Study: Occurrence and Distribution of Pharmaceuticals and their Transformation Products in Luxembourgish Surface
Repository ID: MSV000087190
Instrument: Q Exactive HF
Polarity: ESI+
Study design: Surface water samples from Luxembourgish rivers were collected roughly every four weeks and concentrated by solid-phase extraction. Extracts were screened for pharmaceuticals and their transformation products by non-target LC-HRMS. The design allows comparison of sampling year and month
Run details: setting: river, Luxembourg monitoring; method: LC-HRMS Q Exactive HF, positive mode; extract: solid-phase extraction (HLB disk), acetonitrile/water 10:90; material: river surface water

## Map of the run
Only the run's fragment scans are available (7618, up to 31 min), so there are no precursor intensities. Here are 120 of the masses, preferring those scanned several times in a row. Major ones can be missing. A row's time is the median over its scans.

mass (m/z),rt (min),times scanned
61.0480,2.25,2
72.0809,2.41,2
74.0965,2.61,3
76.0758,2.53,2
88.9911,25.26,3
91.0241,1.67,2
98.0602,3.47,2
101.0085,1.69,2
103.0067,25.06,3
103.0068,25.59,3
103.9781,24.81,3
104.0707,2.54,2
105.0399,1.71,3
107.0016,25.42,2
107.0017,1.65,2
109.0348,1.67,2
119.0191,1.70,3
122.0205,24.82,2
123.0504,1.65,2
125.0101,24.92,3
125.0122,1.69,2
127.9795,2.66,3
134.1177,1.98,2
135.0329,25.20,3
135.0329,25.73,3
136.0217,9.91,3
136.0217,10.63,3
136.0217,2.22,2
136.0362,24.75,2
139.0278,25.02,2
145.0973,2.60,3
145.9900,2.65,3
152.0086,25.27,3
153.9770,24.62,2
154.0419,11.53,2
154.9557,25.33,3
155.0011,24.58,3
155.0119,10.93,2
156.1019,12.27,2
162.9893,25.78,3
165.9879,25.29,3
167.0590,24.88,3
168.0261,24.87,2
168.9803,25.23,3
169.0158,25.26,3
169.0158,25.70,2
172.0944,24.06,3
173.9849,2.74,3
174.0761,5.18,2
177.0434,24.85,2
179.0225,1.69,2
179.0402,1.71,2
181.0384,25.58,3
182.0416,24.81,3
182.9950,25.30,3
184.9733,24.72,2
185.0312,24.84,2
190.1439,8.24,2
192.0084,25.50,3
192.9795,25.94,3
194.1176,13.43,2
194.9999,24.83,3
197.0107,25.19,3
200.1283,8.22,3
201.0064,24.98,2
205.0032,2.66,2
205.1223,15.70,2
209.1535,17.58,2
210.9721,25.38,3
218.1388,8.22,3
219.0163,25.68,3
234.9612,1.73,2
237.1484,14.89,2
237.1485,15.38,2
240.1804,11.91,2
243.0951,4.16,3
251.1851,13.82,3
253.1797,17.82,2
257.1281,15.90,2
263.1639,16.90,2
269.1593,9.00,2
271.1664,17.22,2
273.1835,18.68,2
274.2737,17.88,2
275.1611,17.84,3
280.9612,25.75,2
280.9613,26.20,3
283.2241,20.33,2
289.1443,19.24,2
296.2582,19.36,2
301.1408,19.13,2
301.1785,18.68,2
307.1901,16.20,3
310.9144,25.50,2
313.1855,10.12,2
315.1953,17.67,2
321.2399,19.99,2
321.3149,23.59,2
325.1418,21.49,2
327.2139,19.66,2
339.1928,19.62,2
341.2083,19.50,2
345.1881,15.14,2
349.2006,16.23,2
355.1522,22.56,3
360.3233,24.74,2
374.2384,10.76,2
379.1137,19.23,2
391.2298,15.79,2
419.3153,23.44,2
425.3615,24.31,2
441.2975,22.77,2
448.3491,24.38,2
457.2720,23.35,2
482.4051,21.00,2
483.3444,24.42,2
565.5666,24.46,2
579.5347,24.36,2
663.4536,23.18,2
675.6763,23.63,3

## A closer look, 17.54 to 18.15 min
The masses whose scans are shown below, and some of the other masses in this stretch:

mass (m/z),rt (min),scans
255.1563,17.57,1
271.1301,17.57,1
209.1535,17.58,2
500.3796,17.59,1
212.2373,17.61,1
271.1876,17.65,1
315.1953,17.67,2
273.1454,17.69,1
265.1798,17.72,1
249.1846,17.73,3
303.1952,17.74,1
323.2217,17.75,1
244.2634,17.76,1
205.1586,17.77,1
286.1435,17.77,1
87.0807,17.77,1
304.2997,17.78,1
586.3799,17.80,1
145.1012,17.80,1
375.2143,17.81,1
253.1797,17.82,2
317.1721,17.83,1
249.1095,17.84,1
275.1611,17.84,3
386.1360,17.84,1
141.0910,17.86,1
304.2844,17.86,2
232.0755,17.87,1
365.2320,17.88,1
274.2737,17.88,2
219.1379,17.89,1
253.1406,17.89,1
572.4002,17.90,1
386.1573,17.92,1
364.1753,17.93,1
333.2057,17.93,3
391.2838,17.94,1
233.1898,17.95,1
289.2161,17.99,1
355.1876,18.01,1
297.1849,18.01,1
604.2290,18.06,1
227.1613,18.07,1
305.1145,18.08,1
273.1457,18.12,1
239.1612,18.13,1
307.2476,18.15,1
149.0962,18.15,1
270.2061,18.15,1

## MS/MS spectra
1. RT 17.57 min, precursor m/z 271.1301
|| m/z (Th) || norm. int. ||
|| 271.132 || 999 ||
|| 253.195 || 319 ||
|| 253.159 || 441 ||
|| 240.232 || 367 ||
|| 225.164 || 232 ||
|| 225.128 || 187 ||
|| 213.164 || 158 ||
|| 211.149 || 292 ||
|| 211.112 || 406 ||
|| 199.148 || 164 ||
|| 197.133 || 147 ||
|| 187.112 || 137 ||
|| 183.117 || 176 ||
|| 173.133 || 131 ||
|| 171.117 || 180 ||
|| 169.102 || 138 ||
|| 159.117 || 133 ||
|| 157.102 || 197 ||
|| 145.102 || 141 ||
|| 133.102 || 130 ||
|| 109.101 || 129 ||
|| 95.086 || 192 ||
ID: By mass alone: 173.133 C13H17+, 171.117 C13H15+, 159.117 C12H15+, 157.102 C12H13+, 145.102 C11H13+, 133.102 C10H13+, 109.101 C8H13+, 95.086 C7H11+.

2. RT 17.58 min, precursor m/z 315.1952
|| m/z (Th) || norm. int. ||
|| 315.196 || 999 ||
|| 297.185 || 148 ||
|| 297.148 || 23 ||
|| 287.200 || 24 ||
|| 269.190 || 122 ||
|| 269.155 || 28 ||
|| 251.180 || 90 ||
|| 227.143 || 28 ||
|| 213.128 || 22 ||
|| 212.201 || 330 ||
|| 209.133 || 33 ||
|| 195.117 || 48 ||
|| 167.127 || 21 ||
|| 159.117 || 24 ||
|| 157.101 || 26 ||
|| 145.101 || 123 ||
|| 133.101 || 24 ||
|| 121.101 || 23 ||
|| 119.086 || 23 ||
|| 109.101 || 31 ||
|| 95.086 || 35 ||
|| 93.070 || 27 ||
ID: The ion is C20H27O3+.
Peak assignments:
  93.070 C7H9+
  95.086 C7H11+
  109.101 C8H13+
  119.086 C9H11+
  121.101 C9H13+
  133.101 C10H13+
  145.101 C11H13+
  157.101 C12H13+
  159.117 C12H15+
  195.117 C15H15+
  209.133 C16H17+
  213.128 C15H17O+
  227.143 C16H19O+ loss of C4H8O2
  251.180 C19H23+ loss of CH2O2 + H2O
  269.155 C18H21O2+ loss of C2H6O
  269.190 C19H25O+ loss of CH2O2
  287.200 C19H27O2+ loss of CO
  297.185 C20H25O2+ loss of H2O
  315.196 C20H27O3+ precursor

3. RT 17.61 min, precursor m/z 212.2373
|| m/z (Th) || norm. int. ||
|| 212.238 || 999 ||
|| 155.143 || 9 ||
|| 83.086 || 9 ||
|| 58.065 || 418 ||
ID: The ion is C14H30N+.
Peak assignments:
  58.065 C3H8N+
  212.238 C14H30N+ precursor

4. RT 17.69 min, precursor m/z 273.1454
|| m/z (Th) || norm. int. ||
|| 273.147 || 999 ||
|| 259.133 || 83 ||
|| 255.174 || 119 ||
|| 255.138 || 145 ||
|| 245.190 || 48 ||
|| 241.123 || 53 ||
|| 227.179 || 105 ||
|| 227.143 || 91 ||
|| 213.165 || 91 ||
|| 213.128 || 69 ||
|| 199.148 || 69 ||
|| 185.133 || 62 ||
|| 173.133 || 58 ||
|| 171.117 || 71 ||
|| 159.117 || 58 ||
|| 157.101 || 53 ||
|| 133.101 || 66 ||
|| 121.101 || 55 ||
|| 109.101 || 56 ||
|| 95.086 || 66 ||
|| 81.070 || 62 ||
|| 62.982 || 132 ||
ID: Tentative composition C15H22NaO3+. Another ion of the same compound would help confirm this.
Peak assignments:
  81.070 C6H9+
  95.086 C7H11+
  109.101 C8H13+
  121.101 C9H13+
  133.101 C10H13+
  157.101 C12H13+
  159.117 C12H15+
  171.117 C13H15+
  173.133 C13H17+
  185.133 C14H17+
  199.148 C15H19+
  213.128 C15H17O+
  273.147 C15H22NaO3+ precursor

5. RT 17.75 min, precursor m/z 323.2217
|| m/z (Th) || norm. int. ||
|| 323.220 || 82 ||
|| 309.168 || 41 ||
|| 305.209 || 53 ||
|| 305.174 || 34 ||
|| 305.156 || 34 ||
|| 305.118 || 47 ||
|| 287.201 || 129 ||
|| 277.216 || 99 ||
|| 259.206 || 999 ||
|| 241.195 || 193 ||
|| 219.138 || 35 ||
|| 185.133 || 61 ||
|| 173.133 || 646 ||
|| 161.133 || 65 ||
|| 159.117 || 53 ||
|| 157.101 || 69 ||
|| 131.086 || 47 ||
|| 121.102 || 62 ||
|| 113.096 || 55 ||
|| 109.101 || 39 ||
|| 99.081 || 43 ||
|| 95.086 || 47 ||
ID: Ion C19H31O4+, likely [M+H]+ of C19H30O4; structure open.
Peak assignments:
  95.086 C7H11+
  99.081 C6H11O+
  113.096 C7H13O+
  121.102 C9H13+
  131.086 C10H11+
  157.101 C12H13+
  159.117 C12H15+
  161.133 C12H17+
  173.133 C13H17+
  241.195 C18H25+
  259.206 C18H27O+ loss of CH2O2 + H2O
  277.216 C18H29O2+ loss of CH2O2
  287.201 C19H27O2+ loss of 2 H2O
  323.220 C19H31O4+ precursor

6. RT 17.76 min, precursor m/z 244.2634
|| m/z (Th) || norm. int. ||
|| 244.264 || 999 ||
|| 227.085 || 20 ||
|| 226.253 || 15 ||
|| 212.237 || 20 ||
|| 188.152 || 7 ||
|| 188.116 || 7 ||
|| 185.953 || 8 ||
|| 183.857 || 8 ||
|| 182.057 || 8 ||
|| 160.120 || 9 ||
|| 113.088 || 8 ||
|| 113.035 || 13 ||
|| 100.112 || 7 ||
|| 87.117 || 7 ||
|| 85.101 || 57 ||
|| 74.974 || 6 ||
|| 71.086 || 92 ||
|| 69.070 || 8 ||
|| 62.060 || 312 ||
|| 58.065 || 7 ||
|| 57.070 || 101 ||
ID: Ion C15H34NO+, likely [M+H]+ of C15H33NO; structure open.
Ranked candidates for C15H33NO [M+H]+:
  2-(tridecan-2-ylamino)ethanol, CCCCCCCCCCCC(C)NCCO (15%)
  other (85%)
Peak assignments:
  57.070 C4H9+
  62.060 C2H8NO+
  71.086 C5H11+
  85.101 C6H13+
  212.237 C14H30N+ loss of CH4O
  226.253 C15H32N+ loss of H2O
  244.264 C15H34NO+ precursor

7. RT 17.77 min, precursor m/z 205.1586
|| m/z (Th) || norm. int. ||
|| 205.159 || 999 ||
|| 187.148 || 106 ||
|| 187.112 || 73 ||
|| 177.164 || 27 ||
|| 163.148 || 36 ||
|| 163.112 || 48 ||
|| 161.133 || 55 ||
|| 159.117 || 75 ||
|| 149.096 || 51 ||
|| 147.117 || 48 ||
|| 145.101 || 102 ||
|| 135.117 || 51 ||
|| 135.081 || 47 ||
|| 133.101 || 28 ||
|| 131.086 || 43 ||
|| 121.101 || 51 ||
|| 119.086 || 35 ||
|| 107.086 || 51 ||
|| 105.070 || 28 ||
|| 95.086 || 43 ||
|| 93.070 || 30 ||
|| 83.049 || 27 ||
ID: The ion is C14H21O+.
Peak assignments:
  83.049 C5H7O+
  93.070 C7H9+
  95.086 C7H11+
  105.070 C8H9+
  107.086 C8H11+ loss of C6H10O
  119.086 C9H11+ loss of C5H10O
  121.101 C9H13+ loss of C5H8O
  131.086 C10H11+ loss of C4H10O
  133.101 C10H13+ loss of C4H8O
  135.081 C9H11O+ loss of C5H10
  135.117 C10H15+ loss of C4H6O
  145.101 C11H13+ loss of C3H8O
  147.117 C11H15+ loss of C3H6O
  149.096 C10H13O+ loss of C4H8
  159.117 C12H15+ loss of C2H6O
  161.133 C12H17+ loss of C2H4O
  163.112 C11H15O+ loss of C3H6
  163.148 C12H19+ loss of C2H2O
  177.164 C13H21+ loss of CO
  187.148 C14H19+ loss of H2O
  205.159 C14H21O+ precursor

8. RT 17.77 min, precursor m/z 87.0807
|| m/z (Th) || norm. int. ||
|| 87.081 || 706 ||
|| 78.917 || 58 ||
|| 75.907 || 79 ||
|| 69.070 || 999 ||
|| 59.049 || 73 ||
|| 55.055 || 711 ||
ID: Ion C5H11O+, likely [M+H]+ of C5H10O; structure open.
Ranked candidates for C5H10O [M+H]+:
  Pentanal, CCCCC=O (37%)
  Isovaleraldehyde, CC(C)CC=O (7%)
  2-methylbutanal, CCC(C)C=O (6%)
  2-methyl-3-buten-2-ol, C=CC(C)(C)O (5%)
  other (45%)
Peak assignments:
  55.055 C4H7+ loss of CH4O
  59.049 C3H7O+ loss of C2H4
  69.070 C5H9+ loss of H2O
  87.081 C5H11O+ precursor

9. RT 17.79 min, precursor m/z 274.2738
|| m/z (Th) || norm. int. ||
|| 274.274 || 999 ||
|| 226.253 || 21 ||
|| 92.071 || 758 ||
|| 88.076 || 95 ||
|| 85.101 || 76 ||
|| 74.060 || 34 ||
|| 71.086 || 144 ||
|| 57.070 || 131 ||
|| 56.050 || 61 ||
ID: Ion C16H36NO2+, likely [M+H]+ of C16H35NO2; structure open.
Peak assignments:
  56.050 C3H6N+
  57.070 C4H9+
  71.086 C5H11+
  74.060 C3H8NO+
  85.101 C6H13+
  88.076 C4H10NO+
  92.071 C3H10NO2+
  274.274 C16H36NO2+ precursor

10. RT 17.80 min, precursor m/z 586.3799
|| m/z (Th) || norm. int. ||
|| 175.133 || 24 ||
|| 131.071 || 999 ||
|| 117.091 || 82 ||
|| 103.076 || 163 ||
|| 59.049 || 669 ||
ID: Ion C27H56NO12+, likely [M+NH4]+ of C27H52O12; structure open.
Peak assignments:
  59.049 C3H7O+
  103.076 C5H11O2+
  117.091 C6H13O2+
  131.071 C6H11O3+

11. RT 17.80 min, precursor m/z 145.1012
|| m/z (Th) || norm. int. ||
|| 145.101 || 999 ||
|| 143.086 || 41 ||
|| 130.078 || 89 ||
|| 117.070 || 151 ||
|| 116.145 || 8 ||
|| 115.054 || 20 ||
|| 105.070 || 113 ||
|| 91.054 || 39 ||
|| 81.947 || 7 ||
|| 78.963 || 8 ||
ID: The ion is C11H13+.
Peak assignments:
  91.054 C7H7+ loss of C4H6
  105.070 C8H9+ loss of C3H4
  115.054 C9H7+ loss of C2H6
  117.070 C9H9+ loss of C2H4
  130.078 C10H10+•
  145.101 C11H13+ precursor

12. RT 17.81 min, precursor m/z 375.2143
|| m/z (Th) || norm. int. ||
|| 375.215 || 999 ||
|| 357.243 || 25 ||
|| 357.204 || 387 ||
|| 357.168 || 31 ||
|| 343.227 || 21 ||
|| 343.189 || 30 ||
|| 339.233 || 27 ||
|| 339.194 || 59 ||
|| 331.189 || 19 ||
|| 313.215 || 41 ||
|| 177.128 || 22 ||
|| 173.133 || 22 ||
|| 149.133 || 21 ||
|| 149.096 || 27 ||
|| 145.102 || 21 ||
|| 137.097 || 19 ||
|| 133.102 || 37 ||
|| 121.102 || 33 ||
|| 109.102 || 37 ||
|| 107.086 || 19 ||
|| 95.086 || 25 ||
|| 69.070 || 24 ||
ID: Ion C20H32NaO5+, likely [M+Na]+ of C20H32O5; structure open.
Ranked candidates for C20H32O5 [M+Na]+:
  Thromboxane A2, CCCCCC(O)C=CC1OC2CC(O2)C1CC=CCCCC(=O)O (17%)
  CC(=CCO)CCC1C(CO)=CC(O)C2C(C)(C(=O)O)CCCC12C (11%)
  CC(C)C1C=C2C(O)CC3C(C)(C(=O)O)CCCC3(C)C2(O)C(O)C1 (5%)
  other (67%)
Peak assignments:
  69.070 C5H9+
  95.086 C7H11+
  107.086 C8H11+
  109.102 C8H13+
  121.102 C9H13+
  133.102 C10H13+
  137.097 C9H13O+
  145.102 C11H13+
  149.096 C10H13O+
  149.133 C11H17+
  173.133 C13H17+
  177.128 C12H17O+
  313.215 C19H30NaO2+ loss of CH2O3
  331.189 C18H28NaO4+ loss of C2H4O
  343.189 C19H28NaO4+ loss of CH4O
  357.204 C20H30NaO4+ loss of H2O
  375.215 C20H32NaO5+ precursor

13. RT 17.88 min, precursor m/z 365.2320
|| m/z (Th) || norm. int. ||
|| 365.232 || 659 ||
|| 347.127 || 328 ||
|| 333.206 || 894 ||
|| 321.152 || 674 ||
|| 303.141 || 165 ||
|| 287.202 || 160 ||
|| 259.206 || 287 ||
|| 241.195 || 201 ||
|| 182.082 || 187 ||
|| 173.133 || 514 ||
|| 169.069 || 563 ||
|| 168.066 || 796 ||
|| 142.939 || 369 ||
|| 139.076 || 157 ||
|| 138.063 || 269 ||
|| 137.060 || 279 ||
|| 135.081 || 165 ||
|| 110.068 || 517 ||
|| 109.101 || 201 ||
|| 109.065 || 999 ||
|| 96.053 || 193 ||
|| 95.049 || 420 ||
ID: The ion is C21H33O5+.
Peak assignments:
  95.049 C6H7O+
  109.065 C7H9O+
  109.101 C8H13+
  135.081 C9H11O+
  137.060 C8H9O2+
  139.076 C8H11O2+
  173.133 C13H17+
  241.195 C18H25+
  259.206 C18H27O+
  287.202 C19H27O2+ loss of C2H6O3
  333.206 C20H29O4+ loss of CH4O
  365.232 C21H33O5+ precursor

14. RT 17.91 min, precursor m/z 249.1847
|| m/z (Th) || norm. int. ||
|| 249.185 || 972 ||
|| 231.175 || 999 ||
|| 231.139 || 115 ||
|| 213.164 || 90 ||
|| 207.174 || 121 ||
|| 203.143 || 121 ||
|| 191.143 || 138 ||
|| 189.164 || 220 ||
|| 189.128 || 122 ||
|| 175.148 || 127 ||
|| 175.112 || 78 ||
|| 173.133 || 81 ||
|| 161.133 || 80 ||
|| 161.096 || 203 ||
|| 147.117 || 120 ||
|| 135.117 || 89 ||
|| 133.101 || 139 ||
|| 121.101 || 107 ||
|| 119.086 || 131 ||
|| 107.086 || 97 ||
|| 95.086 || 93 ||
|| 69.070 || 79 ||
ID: Ion C16H25O2+, likely [M+H]+ of C16H24O2; structure open.
Peak assignments:
  69.070 C5H9+
  95.086 C7H11+
  107.086 C8H11+
  119.086 C9H11+
  121.101 C9H13+
  133.101 C10H13+
  135.117 C10H15+
  147.117 C11H15+
  161.096 C11H13O+ loss of C5H12O
  161.133 C12H17+ loss of C4H8O2
  173.133 C13H17+ loss of C3H8O2
  175.112 C12H15O+ loss of C4H10O
  175.148 C13H19+ loss of C3H6O2
  189.128 C13H17O+ loss of C3H8O
  189.164 C14H21+ loss of C2H4O2
  191.143 C13H19O+ loss of C3H6O
  203.143 C14H19O+ loss of C2H6O
  207.174 C14H23O+ loss of C2H2O
  213.164 C16H21+ loss of 2 H2O
  231.175 C16H23O+ loss of H2O
  249.185 C16H25O2+ precursor

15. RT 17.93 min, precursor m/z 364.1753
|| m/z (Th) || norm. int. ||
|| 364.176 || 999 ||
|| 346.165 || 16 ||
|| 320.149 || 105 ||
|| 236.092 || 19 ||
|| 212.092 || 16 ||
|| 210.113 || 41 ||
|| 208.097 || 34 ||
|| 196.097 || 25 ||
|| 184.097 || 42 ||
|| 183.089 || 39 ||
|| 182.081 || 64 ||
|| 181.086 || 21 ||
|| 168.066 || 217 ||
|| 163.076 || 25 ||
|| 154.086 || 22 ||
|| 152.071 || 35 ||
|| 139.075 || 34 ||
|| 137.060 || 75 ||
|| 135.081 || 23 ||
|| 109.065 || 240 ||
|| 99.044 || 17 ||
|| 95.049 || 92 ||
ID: The ion is C19H26NO6+.
Peak assignments:
  95.049 C6H7O+
  99.044 C5H7O2+
  109.065 C7H9O+
  135.081 C9H11O+
  137.060 C8H9O2+
  139.075 C8H11O2+
  152.071 C8H10NO2+
  154.086 C8H12NO2+
  163.076 C10H11O2+
  168.066 C8H10NO3+
  181.086 C10H13O3+
  182.081 C9H12NO3+
  183.089 C9H13NO3+•
  184.097 C9H14NO3+
  196.097 C10H14NO3+
  208.097 C11H14NO3+
  210.113 C11H16NO3+
  212.092 C10H14NO4+
  236.092 C12H14NO4+
  320.149 C17H22NO5+ loss of C2H4O
  346.165 C19H24NO5+ loss of H2O
  364.176 C19H26NO6+ precursor

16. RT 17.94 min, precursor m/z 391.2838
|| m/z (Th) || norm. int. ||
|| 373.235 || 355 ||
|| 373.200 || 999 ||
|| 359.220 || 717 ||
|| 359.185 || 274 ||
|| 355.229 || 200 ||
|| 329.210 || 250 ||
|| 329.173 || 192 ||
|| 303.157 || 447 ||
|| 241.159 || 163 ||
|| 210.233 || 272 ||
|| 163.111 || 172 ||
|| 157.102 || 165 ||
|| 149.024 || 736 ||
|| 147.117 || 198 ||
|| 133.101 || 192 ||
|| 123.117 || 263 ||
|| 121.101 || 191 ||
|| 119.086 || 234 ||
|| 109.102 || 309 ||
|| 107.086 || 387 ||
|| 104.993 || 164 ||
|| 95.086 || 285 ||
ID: Tentative composition C24H39O4+.

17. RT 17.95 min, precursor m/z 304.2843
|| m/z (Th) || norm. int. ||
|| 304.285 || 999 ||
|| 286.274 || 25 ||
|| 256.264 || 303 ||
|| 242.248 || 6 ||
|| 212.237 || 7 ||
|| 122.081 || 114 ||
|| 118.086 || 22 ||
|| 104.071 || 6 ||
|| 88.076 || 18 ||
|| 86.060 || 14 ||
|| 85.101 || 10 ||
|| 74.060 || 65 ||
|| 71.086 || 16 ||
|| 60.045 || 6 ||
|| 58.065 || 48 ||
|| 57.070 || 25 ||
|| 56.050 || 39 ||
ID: The ion is C17H38NO3+.
Peak assignments:
  56.050 C3H6N+
  57.070 C4H9+
  58.065 C3H8N+
  71.086 C5H11+
  74.060 C3H8NO+
  86.060 C4H8NO+
  88.076 C4H10NO+
  118.086 C5H12NO2+
  122.081 C4H12NO3+
  256.264 C16H34NO+ loss of CH4O2
  286.274 C17H36NO2+ loss of H2O
  304.285 C17H38NO3+ precursor

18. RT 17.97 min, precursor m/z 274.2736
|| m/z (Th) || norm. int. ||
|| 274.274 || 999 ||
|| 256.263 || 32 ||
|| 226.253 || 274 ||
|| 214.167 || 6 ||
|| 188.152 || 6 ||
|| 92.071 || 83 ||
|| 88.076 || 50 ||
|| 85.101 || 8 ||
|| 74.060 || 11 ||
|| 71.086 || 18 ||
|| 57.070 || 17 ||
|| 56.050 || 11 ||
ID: Ion C16H36NO2+, likely [M+H]+ of C16H35NO2; structure open.
Ranked candidates for C16H35NO2 [M+H]+:
  N-(2-hydroxyethyl)-N-methyltridecan-1-amine oxide, CCCCCCCCCCCCC[N+](C)([O-])CCO (15%)
  3-(tridecylamino)propane-1,2-diol, CCCCCCCCCCCCCNCC(O)CO (3%)
  other (82%)
Peak assignments:
  57.070 C4H9+
  71.086 C5H11+
  88.076 C4H10NO+
  92.071 C3H10NO2+
  226.253 C15H32N+ loss of CH4O2
  256.263 C16H34NO+ loss of H2O
  274.274 C16H36NO2+ precursor

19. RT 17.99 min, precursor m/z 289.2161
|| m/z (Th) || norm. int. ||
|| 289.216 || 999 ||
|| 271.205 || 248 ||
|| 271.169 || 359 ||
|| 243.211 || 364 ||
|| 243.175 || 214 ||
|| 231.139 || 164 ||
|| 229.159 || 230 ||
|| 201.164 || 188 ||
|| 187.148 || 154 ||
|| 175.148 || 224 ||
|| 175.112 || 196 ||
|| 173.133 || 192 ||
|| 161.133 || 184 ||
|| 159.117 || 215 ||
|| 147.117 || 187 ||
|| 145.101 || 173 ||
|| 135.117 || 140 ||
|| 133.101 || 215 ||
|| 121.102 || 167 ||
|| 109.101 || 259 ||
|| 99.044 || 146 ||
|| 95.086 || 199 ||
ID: The ion is C19H29O2+.
Peak assignments:
  95.086 C7H11+
  99.044 C5H7O2+
  109.101 C8H13+
  121.102 C9H13+
  133.101 C10H13+
  135.117 C10H15+
  145.101 C11H13+
  147.117 C11H15+
  159.117 C12H15+
  161.133 C12H17+
  173.133 C13H17+
  175.112 C12H15O+
  175.148 C13H19+
  187.148 C14H19+
  201.164 C15H21+ loss of C4H8O2
  229.159 C16H21O+ loss of C3H8O
  231.139 C15H19O2+ loss of C4H10
  243.175 C17H23O+ loss of C2H6O
  243.211 C18H27+ loss of CH2O2
  271.205 C19H27O+ loss of H2O
  289.216 C19H29O2+ precursor

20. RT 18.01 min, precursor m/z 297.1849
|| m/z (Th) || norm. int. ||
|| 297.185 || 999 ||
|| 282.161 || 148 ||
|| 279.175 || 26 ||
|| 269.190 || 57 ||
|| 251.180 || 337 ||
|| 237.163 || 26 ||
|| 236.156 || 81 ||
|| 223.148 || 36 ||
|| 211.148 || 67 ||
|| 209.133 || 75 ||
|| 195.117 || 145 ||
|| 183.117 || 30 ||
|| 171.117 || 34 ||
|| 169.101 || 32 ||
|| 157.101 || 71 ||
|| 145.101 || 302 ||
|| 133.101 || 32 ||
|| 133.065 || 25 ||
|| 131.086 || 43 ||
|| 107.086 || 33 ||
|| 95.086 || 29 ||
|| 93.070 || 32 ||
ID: The ion is C20H25O2+.
Peak assignments:
  93.070 C7H9+
  95.086 C7H11+
  107.086 C8H11+
  131.086 C10H11+
  133.065 C9H9O+
  133.101 C10H13+
  145.101 C11H13+
  157.101 C12H13+
  169.101 C13H13+
  171.117 C13H15+
  183.117 C14H15+
  195.117 C15H15+
  209.133 C16H17+ loss of C4H8O2
  211.148 C16H19+ loss of C4H6O2
  223.148 C17H19+ loss of C3H6O2
  236.156 C18H20+•
  237.163 C18H21+ loss of C2H4O2
  251.180 C19H23+ loss of CH2O2
  269.190 C19H25O+ loss of CO
  279.175 C20H23O+ loss of H2O
  282.161 C19H22O2+•
  297.185 C20H25O2+ precursor

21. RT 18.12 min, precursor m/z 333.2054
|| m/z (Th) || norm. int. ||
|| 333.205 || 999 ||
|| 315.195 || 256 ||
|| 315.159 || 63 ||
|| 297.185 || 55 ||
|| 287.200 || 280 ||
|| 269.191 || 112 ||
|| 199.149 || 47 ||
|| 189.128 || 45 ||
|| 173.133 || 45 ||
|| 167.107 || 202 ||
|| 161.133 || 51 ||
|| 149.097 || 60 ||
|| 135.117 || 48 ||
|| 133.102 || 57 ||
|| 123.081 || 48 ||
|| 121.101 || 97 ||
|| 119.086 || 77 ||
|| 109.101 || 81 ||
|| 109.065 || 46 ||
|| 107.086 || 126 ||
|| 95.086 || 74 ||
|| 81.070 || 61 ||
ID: The ion is C20H29O4+.
Peak assignments:
  81.070 C6H9+
  95.086 C7H11+
  107.086 C8H11+
  109.065 C7H9O+
  109.101 C8H13+
  119.086 C9H11+
  121.101 C9H13+
  123.081 C8H11O+
  133.102 C10H13+
  135.117 C10H15+
  149.097 C10H13O+
  161.133 C12H17+
  167.107 C10H15O2+
  173.133 C13H17+
  189.128 C13H17O+
  199.149 C15H19+
  269.191 C19H25O+ loss of CH2O2 + H2O
  287.200 C19H27O2+ loss of CH2O2
  297.185 C20H25O2+ loss of 2 H2O
  315.195 C20H27O3+ loss of H2O
  333.205 C20H29O4+ precursor

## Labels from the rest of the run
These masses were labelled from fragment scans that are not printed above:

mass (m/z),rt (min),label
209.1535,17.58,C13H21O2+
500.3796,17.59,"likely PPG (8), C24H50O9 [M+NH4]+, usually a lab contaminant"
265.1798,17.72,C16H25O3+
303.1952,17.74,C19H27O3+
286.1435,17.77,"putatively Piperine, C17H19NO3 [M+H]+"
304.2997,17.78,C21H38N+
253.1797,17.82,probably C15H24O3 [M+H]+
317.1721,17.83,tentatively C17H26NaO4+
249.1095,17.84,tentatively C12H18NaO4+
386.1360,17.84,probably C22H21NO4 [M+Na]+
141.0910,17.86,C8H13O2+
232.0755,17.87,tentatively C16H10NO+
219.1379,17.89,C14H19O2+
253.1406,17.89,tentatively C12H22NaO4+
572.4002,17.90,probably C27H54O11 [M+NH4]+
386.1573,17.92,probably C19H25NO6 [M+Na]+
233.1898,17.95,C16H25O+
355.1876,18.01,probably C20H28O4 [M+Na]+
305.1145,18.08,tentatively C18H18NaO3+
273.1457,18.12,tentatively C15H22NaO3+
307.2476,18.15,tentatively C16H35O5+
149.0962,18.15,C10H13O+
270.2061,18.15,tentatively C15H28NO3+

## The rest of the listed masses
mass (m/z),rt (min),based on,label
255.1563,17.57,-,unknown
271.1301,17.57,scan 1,unknown
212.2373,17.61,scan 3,C14H30N+
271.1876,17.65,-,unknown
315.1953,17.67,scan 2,C20H27O3+
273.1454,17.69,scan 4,tentatively C15H22NaO3+
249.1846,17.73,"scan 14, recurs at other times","probably C16H24O2 [M+H]+ (perhaps background, or a peak's tail)"
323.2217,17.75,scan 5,probably C19H30O4 [M+H]+
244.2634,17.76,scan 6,probably C15H33NO [M+H]+
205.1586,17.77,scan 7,C14H21O+
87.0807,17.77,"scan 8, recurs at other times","probably C5H10O [M+H]+ (perhaps background, or a peak's tail)"
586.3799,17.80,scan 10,probably C27H52O12 [M+NH4]+
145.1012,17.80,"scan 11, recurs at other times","C11H13+ (perhaps background, or a peak's tail)"
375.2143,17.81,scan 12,probably C20H32O5 [M+Na]+
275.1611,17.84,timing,probably [M+Na]+ of the molecule that gives 253.1797 (C15H24O3)
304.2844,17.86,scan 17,C17H38NO3+
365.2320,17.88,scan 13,C21H33O5+
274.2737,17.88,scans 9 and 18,probably C16H35NO2 [M+H]+
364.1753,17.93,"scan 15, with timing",probably [M+H]+ of the molecule that gives 386.1573 (C19H25NO6)
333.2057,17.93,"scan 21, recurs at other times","C20H29O4+ (perhaps background, or a peak's tail)"
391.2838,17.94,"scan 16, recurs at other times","tentatively C24H39O4+ (perhaps background, or a peak's tail)"
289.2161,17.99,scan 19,C19H29O2+
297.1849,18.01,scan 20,C20H25O2+
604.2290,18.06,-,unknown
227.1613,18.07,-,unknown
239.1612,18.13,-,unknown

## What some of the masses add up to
- At 17.82 min, 2 masses probably come from one molecule, C15H24O3: 253.1797 [M+H]+ and 275.1611 [M+Na]+.
- At 17.92 min, 2 masses probably come from one molecule, C19H25NO6: 386.1573 [M+Na]+ and 364.1753 [M+H]+.